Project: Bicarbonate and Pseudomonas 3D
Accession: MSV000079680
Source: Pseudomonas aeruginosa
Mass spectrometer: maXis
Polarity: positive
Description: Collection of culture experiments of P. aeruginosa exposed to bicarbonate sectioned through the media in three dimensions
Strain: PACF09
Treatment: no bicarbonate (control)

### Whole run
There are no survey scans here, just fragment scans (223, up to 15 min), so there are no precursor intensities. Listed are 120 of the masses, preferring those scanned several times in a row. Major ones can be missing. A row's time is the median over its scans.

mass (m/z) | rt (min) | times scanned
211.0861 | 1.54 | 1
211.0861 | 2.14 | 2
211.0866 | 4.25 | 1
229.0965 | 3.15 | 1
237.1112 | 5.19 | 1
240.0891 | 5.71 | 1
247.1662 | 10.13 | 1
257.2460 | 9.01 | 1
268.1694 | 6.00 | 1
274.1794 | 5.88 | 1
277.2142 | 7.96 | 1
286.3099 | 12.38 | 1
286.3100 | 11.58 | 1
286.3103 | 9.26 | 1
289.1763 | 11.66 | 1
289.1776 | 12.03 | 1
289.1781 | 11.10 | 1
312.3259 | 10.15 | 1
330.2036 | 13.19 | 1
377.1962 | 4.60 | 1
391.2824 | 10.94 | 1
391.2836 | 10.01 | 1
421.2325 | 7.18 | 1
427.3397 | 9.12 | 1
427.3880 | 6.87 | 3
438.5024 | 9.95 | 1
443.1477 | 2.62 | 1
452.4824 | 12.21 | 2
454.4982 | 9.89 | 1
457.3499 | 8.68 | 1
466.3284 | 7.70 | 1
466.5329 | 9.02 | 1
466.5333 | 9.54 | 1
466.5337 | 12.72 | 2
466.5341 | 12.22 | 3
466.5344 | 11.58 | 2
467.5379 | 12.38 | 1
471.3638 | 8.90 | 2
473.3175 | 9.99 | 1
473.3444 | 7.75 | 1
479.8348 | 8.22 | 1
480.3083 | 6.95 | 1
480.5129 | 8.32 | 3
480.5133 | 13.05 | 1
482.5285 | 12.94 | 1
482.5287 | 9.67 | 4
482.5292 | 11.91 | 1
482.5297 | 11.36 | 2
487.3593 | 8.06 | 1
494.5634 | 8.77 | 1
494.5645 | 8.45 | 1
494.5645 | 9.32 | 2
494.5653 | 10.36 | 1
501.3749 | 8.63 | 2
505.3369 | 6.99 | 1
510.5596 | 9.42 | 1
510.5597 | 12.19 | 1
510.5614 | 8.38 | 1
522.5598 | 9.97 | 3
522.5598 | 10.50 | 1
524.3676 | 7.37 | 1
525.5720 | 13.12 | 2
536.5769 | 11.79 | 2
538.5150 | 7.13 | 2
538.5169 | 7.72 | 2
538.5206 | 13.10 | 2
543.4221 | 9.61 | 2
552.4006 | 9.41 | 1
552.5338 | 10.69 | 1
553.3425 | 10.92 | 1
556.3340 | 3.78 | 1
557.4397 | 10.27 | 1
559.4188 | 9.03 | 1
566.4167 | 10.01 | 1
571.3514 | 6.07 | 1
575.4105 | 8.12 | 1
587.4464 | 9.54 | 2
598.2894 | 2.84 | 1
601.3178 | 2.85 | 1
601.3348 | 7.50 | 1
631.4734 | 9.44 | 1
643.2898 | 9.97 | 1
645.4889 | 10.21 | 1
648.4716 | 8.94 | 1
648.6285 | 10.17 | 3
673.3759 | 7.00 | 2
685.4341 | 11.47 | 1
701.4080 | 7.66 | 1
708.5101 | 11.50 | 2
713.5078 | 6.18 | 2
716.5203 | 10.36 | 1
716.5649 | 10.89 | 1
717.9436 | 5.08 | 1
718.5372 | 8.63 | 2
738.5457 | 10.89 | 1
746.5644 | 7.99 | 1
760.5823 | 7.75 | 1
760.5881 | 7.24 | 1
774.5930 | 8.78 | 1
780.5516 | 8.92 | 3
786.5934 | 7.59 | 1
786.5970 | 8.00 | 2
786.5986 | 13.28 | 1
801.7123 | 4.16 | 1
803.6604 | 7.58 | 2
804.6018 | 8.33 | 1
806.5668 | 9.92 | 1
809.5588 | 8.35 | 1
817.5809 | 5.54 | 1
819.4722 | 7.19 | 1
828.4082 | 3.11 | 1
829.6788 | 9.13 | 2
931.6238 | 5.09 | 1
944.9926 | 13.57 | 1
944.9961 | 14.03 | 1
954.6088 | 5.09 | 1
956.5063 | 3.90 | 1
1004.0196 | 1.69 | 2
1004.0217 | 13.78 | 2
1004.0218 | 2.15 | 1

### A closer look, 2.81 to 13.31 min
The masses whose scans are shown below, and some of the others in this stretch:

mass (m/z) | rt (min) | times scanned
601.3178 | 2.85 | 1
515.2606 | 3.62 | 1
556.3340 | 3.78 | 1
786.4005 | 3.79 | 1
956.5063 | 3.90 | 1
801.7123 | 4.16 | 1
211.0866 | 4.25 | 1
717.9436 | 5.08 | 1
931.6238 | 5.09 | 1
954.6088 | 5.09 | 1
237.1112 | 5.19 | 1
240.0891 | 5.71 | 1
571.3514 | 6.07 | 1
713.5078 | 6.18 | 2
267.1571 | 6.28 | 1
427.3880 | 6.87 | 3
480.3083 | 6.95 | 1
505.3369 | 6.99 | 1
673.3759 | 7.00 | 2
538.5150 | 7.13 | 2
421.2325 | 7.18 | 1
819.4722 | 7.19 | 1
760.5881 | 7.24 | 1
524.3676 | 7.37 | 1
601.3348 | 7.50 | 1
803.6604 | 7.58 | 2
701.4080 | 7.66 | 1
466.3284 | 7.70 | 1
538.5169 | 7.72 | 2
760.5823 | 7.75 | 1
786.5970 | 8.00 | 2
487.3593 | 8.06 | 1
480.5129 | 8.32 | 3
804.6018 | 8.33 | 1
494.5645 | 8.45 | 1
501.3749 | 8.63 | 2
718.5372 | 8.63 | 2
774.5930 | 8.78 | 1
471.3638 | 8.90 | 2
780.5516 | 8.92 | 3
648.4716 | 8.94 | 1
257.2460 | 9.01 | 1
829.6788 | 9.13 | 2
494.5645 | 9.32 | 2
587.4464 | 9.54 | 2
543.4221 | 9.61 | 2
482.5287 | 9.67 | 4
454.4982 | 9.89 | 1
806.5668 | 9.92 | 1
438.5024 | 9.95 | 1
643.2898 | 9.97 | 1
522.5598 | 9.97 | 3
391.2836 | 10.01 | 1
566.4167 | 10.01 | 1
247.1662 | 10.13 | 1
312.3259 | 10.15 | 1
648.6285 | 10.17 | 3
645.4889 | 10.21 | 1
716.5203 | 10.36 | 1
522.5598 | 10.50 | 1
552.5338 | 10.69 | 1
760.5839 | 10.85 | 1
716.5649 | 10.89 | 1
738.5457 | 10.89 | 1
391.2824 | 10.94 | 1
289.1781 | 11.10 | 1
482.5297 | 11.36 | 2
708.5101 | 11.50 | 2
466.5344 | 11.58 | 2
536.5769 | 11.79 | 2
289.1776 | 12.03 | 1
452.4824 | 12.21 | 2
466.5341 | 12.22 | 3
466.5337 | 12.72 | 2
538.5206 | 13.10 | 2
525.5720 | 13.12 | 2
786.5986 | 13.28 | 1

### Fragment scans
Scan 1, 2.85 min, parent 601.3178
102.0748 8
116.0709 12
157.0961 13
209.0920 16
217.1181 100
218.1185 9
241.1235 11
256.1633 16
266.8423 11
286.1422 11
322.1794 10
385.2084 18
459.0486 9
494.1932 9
Low-mass fragments fit 116.0709 C5H10NO2+.

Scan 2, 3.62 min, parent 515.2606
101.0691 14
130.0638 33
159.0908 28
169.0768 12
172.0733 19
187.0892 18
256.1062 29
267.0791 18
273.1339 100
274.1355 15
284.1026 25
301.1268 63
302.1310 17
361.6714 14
Best ion formula, uncertain: C25H35N6O6+. Estimated probability 0.60.
Annotated peaks:
284.1026 = C15H14N3O3+
267.0791 = C20H11O+
169.0768 = C11H9N2+
159.0908 = C10H11N2+
130.0638 = C9H8N+
Possible structures for C25H34N6O6 [M+H]+ (probability):
CC(C)C(NC(=O)C(Cc1c[nH]c2ccccc12)NC(=O)C(N)CC(N)=O)C(=O)N1CCCC1C(=O)O (in silico) (11%)
something else (89%)

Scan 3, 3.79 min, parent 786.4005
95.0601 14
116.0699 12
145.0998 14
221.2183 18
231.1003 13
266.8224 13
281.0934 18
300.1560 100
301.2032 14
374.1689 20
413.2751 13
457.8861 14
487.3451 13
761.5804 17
Low-mass fragments fit 116.0699 C5H10NO2+, 95.0601 C5H7N2+.

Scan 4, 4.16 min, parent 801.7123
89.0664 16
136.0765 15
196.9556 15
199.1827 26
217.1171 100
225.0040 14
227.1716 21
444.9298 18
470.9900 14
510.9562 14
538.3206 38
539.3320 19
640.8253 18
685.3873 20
Low-mass fragments fit 136.0765 C8H10NO+. Commonly read as 136.0765 (tyrosine immonium), though other structures fit.

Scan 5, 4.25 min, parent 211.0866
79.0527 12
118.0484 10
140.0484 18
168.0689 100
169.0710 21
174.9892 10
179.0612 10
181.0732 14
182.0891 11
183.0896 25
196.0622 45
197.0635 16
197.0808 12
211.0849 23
C13H11N2O+; most likely C13H10N2O as [M+H]+. No structure assigned. Estimated probability 0.94.
Annotated peaks:
211.0849 = C13H11N2O+ (precursor)
196.0622 = C12H8N2O+•
179.0612 = C12H7N2+
168.0689 = C11H8N2+•
140.0484 = C10H6N+

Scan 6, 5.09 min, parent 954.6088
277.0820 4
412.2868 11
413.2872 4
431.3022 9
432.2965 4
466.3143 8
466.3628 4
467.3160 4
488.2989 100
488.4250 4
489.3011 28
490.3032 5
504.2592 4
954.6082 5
Composition C52H86N2NaO12+; not identified further. What was isolated is the M+1 isotope of that ion. Estimated probability 0.98.

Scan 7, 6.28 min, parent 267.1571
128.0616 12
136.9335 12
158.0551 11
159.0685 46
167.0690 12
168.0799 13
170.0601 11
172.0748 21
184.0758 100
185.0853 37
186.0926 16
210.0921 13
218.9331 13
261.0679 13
Unassigned.

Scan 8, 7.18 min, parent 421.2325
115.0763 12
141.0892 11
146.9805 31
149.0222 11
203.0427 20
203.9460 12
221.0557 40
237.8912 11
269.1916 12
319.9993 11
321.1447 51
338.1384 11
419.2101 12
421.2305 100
[M+Na]+ of C18H39O7P; best candidate, uncertain: Tri(butoxyethyl)phosphate, CCCCOCCOP(=O)(OCCOCCCC)OCCOCCCC. Estimated probability 0.61. Class: Organic phosphoric acids and derivatives.
Annotated peaks:
421.2305 = C18H39NaO7P+ (precursor)
321.1447 = C12H27NaO6P+
203.0427 = C6H13NaO4P+
146.9805 = C2H5NaO4P+
141.0892 = C6H14NaO2+
115.0763 = C6H11O2+
Possible structures for C18H39O7P [M+Na]+ (probability):
Tri(butoxyethyl)phosphate, CCCCOCCOP(=O)(OCCOCCCC)OCCOCCCC (71%)
something else (29%)

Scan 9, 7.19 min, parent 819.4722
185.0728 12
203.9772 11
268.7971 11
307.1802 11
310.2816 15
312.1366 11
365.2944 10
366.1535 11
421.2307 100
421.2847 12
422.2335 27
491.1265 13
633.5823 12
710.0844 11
Comes out with scan 8, and the two masses fit one molecule, C18H39O7P, as [M+Na]+ there and [2M+Na]+ here. [2M+Na]+ of C18H39O7P; best candidate, uncertain: Tri(butoxyethyl)phosphate, CCCCOCCOP(=O)(OCCOCCCC)OCCOCCCC. This ion alone may not settle the call. Estimated probability 0.53.

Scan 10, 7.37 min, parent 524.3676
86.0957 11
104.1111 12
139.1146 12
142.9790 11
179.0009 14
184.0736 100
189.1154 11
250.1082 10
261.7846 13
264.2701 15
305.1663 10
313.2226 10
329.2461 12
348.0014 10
Composition C26H55NO7P+; not identified further. A better scan would help confirm this. Estimated probability 0.91.
Annotated peaks:
264.2701 = C18H34N+
189.1154 = C12H15NO+•
184.0736 = C5H15NO4P+
86.0957 = C5H12N+

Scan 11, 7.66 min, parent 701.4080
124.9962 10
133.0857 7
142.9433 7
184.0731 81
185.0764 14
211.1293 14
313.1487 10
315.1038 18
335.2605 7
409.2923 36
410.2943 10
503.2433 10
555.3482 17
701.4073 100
Mass differences fit C6H10O4 to 555.3482.

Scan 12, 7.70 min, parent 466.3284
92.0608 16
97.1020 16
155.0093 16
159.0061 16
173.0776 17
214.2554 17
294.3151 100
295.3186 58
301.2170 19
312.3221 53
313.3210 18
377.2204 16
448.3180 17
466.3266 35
Best ion formula, uncertain: C23H49NO6P+.

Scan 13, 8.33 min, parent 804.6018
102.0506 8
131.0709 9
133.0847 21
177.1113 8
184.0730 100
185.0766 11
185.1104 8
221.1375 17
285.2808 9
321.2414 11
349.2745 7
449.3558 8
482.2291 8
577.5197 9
Not annotated.

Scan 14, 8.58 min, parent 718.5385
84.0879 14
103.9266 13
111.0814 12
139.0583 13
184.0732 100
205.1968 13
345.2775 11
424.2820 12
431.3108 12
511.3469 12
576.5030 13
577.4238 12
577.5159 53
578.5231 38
Composition C39H77NO8P+; not identified further. Estimated probability 0.98. Class: Glycerophospholipids.
Annotated peaks:
578.5231 = C33H73NO4P+
577.5159 = C37H69O4+
577.4238 = C31H62O7P+
424.2820 = C20H43NO6P+
345.2775 = C23H37O2+
184.0732 = C5H15NO4P+
111.0814 = C7H11O+

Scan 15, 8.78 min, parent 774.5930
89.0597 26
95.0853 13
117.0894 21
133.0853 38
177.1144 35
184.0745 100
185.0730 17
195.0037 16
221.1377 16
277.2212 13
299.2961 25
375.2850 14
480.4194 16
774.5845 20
Low-mass fragments fit 95.0853 C7H11+, 89.0597 C4H9O2+. Commonly read as 89.0597 (polyethylene glycol unit), though other structures fit.

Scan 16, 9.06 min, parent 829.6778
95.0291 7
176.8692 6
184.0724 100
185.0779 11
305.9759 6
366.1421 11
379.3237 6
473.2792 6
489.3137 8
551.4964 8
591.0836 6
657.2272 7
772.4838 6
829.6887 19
Best ion formula, uncertain: C47H94N2O7P+. Estimated probability 0.58.
Annotated peaks:
184.0724 = C5H15NO4P+

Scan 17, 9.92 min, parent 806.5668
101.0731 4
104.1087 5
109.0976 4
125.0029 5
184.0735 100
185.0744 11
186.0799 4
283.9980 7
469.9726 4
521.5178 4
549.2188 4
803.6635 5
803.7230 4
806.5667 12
Level 3: PC 38:6 | C46H80NO8P | [M+H]+.
Annotated peaks:
806.5667 = C46H81NO8P+ (precursor)
184.0735 = C5H15NO4P+

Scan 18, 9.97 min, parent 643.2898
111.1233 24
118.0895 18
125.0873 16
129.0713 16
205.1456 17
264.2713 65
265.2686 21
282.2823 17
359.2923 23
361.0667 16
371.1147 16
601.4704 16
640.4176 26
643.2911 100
Best ion formula, uncertain: C33H50NaO7P2+. This ion alone may not settle the call.

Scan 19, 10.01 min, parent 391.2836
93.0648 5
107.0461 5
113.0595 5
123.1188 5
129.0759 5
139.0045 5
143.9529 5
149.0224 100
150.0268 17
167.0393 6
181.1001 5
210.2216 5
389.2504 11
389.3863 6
C24H39O4+; most likely C24H38O4 as [M+H]+. No structure assigned. Estimated probability 0.90. Class: Benzene and substituted derivatives.
Annotated peaks:
181.1001 = C14H13+
149.0224 = C8H5O3+
113.0595 = C6H9O2+
Possible structures for C24H38O4 [M+H]+ (probability):
2-O-octan-3-yl 1-O-octyl benzene-1,2-dicarboxylate, CCCCCCCCOC(=O)c1ccccc1C(=O)OC(CC)CCCCC (8%)
Dioctyl Phthalate, CCCCCCCCOC(=O)c1ccccc1C(=O)OCCCCCCCC (5%)
1-O-heptyl 2-O-nonyl benzene-1,2-dicarboxylate, CCCCCCCCCOC(=O)c1ccccc1C(=O)OCCCCCCC (5%)
something else (82%)

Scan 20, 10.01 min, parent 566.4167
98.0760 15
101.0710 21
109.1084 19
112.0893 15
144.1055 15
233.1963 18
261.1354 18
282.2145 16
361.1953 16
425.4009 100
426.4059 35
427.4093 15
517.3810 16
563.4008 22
lysophosphatidylethanolamine; LPE 24:0; C29H60NO7P; [M+H]+. Branching and the place of the chain on the backbone are not determined.
Annotated peaks:
425.4009 = C27H53O3+

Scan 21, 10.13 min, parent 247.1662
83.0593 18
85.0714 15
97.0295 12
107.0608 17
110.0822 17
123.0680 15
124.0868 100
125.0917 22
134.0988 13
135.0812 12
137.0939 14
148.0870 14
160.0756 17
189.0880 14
Best ion formula, uncertain: C12H19N6+. Estimated probability 0.69.
Annotated peaks:
189.0880 = C8H9N6+
148.0870 = C8H10N3+
137.0939 = C7H11N3+•
124.0868 = C6H10N3+
107.0608 = C6H7N2+
83.0593 = C4H7N2+

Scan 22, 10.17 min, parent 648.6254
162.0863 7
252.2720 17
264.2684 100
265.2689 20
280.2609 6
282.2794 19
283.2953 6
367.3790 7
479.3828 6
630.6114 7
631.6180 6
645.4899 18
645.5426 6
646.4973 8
Cer 18:1;O2/24:1, C42H81NO3, [M+H]+; ceramide by its class-specific fragments. Double-bond positions are not determined.
Annotated peaks:
282.2794 = C18H36NO+
280.2609 = C18H34NO+
264.2684 = C18H34N+

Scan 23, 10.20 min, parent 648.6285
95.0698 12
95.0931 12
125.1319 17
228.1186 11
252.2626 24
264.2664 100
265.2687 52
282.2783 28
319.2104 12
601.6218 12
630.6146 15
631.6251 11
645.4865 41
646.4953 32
[M+H]+ of Cer 18:1;O2/24:1, C42H81NO3 (rule-based lipid annotation).
Annotated peaks:
630.6146 = C42H80NO2+
282.2783 = C18H36NO+
264.2664 = C18H34N+
125.1319 = C9H17+

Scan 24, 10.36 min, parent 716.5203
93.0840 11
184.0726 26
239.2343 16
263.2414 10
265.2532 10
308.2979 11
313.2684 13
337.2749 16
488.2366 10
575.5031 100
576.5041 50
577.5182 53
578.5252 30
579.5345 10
Composition C39H75NO8P+; not identified further. Estimated probability 0.99. Class: Glycerophospholipids.
Annotated peaks:
579.5345 = C37H71O4+
577.5182 = C37H69O4+
575.5031 = C37H67O4+
337.2749 = C21H37O3+
265.2532 = C18H33O+
184.0726 = C5H15NO4P+

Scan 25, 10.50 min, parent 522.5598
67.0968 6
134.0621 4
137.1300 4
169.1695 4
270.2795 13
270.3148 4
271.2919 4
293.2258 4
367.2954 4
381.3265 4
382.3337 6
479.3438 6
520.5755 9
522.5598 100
Low-mass fragments fit 169.1695 C10H21N2+.

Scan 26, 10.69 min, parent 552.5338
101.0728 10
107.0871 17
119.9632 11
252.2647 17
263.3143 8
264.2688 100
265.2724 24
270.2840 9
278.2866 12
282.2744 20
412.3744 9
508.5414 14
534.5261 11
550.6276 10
C35H70NO3+; most likely C35H69NO3 as [M+H]+. No structure assigned. Estimated probability 0.75. Class: Sphingolipids.
Annotated peaks:
534.5261 = C35H68NO2+
508.5414 = C34H70NO+
264.2688 = C18H34N+

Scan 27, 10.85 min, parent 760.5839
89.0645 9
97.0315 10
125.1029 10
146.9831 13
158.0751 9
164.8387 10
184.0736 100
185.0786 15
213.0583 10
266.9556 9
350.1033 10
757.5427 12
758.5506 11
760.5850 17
Likely the lipid PC 34:1 (C42H82NO8P, [M+H]+). Estimated probability 0.75.
Annotated peaks:
760.5850 = C42H83NO8P+ (precursor)
184.0736 = C5H15NO4P+
146.9831 = C4H4O4P+

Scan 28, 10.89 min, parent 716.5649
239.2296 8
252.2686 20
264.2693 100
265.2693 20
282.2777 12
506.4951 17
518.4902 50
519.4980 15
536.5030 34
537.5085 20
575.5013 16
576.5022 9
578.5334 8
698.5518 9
C40H78NO9+; most likely C40H77NO9 as [M+H]+. No structure assigned. Estimated probability 0.93. Class: Sphingolipids.
Annotated peaks:
698.5518 = C40H76NO8+
575.5013 = C37H67O4+
536.5030 = C34H66NO3+
518.4902 = C34H64NO2+
506.4951 = C33H64NO2+
282.2777 = C18H36NO+
264.2693 = C18H34N+
252.2686 = C17H34N+

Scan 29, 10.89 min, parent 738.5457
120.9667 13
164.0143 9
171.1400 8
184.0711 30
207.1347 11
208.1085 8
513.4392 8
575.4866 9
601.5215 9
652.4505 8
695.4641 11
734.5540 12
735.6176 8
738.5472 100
Appears at about the same time as scan 28, and the two masses fit one molecule, C40H77NO9, as [M+H]+ there and [M+Na]+ here. Without that clue: Lipid: PC O-34:5 (C42H76NO7P, [M+H]+).
Annotated peaks:
738.5472 = C42H77NO7P+ (precursor)
601.5215 = C39H69O4+
513.4392 = C31H62O3P+
208.1085 = C8H19NO3P+

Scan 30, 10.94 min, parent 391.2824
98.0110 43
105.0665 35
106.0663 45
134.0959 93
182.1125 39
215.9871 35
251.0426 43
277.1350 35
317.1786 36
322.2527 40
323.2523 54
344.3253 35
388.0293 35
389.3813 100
Low-mass fragments fit 134.0959 C9H12N+.

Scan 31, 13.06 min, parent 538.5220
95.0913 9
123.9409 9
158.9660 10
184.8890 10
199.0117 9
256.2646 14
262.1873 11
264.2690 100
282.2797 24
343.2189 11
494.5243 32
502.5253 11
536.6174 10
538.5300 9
[M+H]+ of Cer 18:1;O2/16:0, C34H67NO3 (rule-based lipid annotation).
Annotated peaks:
282.2797 = C18H36NO+
264.2690 = C18H34N+
256.2646 = C16H34NO+

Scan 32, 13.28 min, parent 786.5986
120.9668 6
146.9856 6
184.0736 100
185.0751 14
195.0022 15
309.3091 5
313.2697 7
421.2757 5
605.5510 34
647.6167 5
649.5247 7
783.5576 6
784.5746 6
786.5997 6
Composition C44H85NO8P+; not identified further. Estimated probability 0.94. Class: Glycerophospholipids.
Annotated peaks:
786.5997 = C44H85NO8P+ (precursor)
605.5510 = C39H73O4+
184.0736 = C5H15NO4P+

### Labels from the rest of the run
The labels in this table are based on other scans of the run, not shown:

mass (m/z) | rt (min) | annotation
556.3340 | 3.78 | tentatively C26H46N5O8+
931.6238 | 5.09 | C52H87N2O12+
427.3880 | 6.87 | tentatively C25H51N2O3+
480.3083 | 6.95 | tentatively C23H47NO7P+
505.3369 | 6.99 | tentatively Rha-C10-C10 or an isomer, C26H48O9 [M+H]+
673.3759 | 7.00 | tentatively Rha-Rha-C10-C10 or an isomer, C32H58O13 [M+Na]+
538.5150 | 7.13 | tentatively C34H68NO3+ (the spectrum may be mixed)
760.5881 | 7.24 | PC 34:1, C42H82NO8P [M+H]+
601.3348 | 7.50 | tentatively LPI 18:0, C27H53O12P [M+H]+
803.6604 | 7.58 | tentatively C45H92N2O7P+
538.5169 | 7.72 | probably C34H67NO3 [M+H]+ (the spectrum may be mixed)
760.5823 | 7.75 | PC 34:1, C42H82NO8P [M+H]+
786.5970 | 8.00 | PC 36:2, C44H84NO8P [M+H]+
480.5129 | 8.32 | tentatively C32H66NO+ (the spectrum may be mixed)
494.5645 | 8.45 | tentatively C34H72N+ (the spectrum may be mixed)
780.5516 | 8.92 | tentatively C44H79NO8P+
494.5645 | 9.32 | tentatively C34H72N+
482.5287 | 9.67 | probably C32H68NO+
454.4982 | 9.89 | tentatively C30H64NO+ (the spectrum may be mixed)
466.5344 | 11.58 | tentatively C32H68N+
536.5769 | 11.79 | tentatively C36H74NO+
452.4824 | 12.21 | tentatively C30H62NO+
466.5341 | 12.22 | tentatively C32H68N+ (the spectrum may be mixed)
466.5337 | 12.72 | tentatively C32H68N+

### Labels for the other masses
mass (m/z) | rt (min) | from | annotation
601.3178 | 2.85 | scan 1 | unknown
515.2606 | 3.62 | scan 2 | tentatively C25H35N6O6+
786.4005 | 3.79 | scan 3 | unknown
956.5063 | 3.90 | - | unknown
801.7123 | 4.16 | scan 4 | unknown
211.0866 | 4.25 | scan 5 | probably C13H10N2O [M+H]+
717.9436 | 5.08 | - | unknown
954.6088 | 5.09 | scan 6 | perhaps an isotope peak of C52H86N2NaO12+
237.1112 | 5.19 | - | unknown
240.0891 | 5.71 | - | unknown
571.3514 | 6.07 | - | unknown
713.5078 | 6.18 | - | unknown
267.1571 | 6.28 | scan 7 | unknown
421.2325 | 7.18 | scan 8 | tentatively Tri(butoxyethyl)phosphate, C18H39O7P [M+Na]+, usually a lab contaminant
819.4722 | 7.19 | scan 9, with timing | probably [2M+Na]+ of the molecule that gives 421.2325 (tentatively Tri(butoxyethyl)phosphate), usually a lab contaminant
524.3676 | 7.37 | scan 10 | probably C26H55NO7P+
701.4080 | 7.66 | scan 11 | unknown
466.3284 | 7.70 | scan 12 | tentatively C23H49NO6P+
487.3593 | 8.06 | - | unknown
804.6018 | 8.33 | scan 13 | unknown
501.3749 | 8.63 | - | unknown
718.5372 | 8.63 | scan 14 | C39H77NO8P+
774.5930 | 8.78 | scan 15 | unknown
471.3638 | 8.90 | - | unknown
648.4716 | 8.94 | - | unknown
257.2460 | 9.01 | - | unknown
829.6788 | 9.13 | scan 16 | tentatively C47H94N2O7P+
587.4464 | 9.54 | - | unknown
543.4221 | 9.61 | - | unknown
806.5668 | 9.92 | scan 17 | PC 38:6, C46H80NO8P [M+H]+
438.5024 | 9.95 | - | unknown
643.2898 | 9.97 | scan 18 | tentatively C33H50NaO7P2+
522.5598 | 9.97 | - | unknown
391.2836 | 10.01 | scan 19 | probably C24H38O4 [M+H]+
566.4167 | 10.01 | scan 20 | LPE 24:0, C29H60NO7P [M+H]+
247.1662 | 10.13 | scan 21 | tentatively C12H19N6+
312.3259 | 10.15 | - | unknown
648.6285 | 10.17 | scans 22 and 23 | Cer 18:1;O2/24:1, C42H81NO3 [M+H]+
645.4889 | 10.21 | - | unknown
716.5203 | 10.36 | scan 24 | C39H75NO8P+
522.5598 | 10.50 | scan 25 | unknown
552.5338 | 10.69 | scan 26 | probably C35H69NO3 [M+H]+
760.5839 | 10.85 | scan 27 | likely PC 34:1, C42H82NO8P [M+H]+
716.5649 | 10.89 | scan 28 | probably C40H77NO9 [M+H]+
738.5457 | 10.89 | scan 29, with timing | PC O-34:5, C42H76NO7P [M+H]+, though it may just be [M+Na]+ of the molecule that gives 716.5649 (C40H77NO9)
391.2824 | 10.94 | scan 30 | unknown
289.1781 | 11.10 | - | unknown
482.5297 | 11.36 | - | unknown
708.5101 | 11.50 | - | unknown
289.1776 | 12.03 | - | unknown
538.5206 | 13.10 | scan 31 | Cer 18:1;O2/16:0, C34H67NO3 [M+H]+
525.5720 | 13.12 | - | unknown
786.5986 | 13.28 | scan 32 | C44H85NO8P+

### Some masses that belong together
- At 7.18 min, 2 masses probably come from one molecule, tentatively Tri(butoxyethyl)phosphate (C18H39O7P), usually a lab contaminant: 421.2325 [M+Na]+ and 819.4722 [2M+Na]+.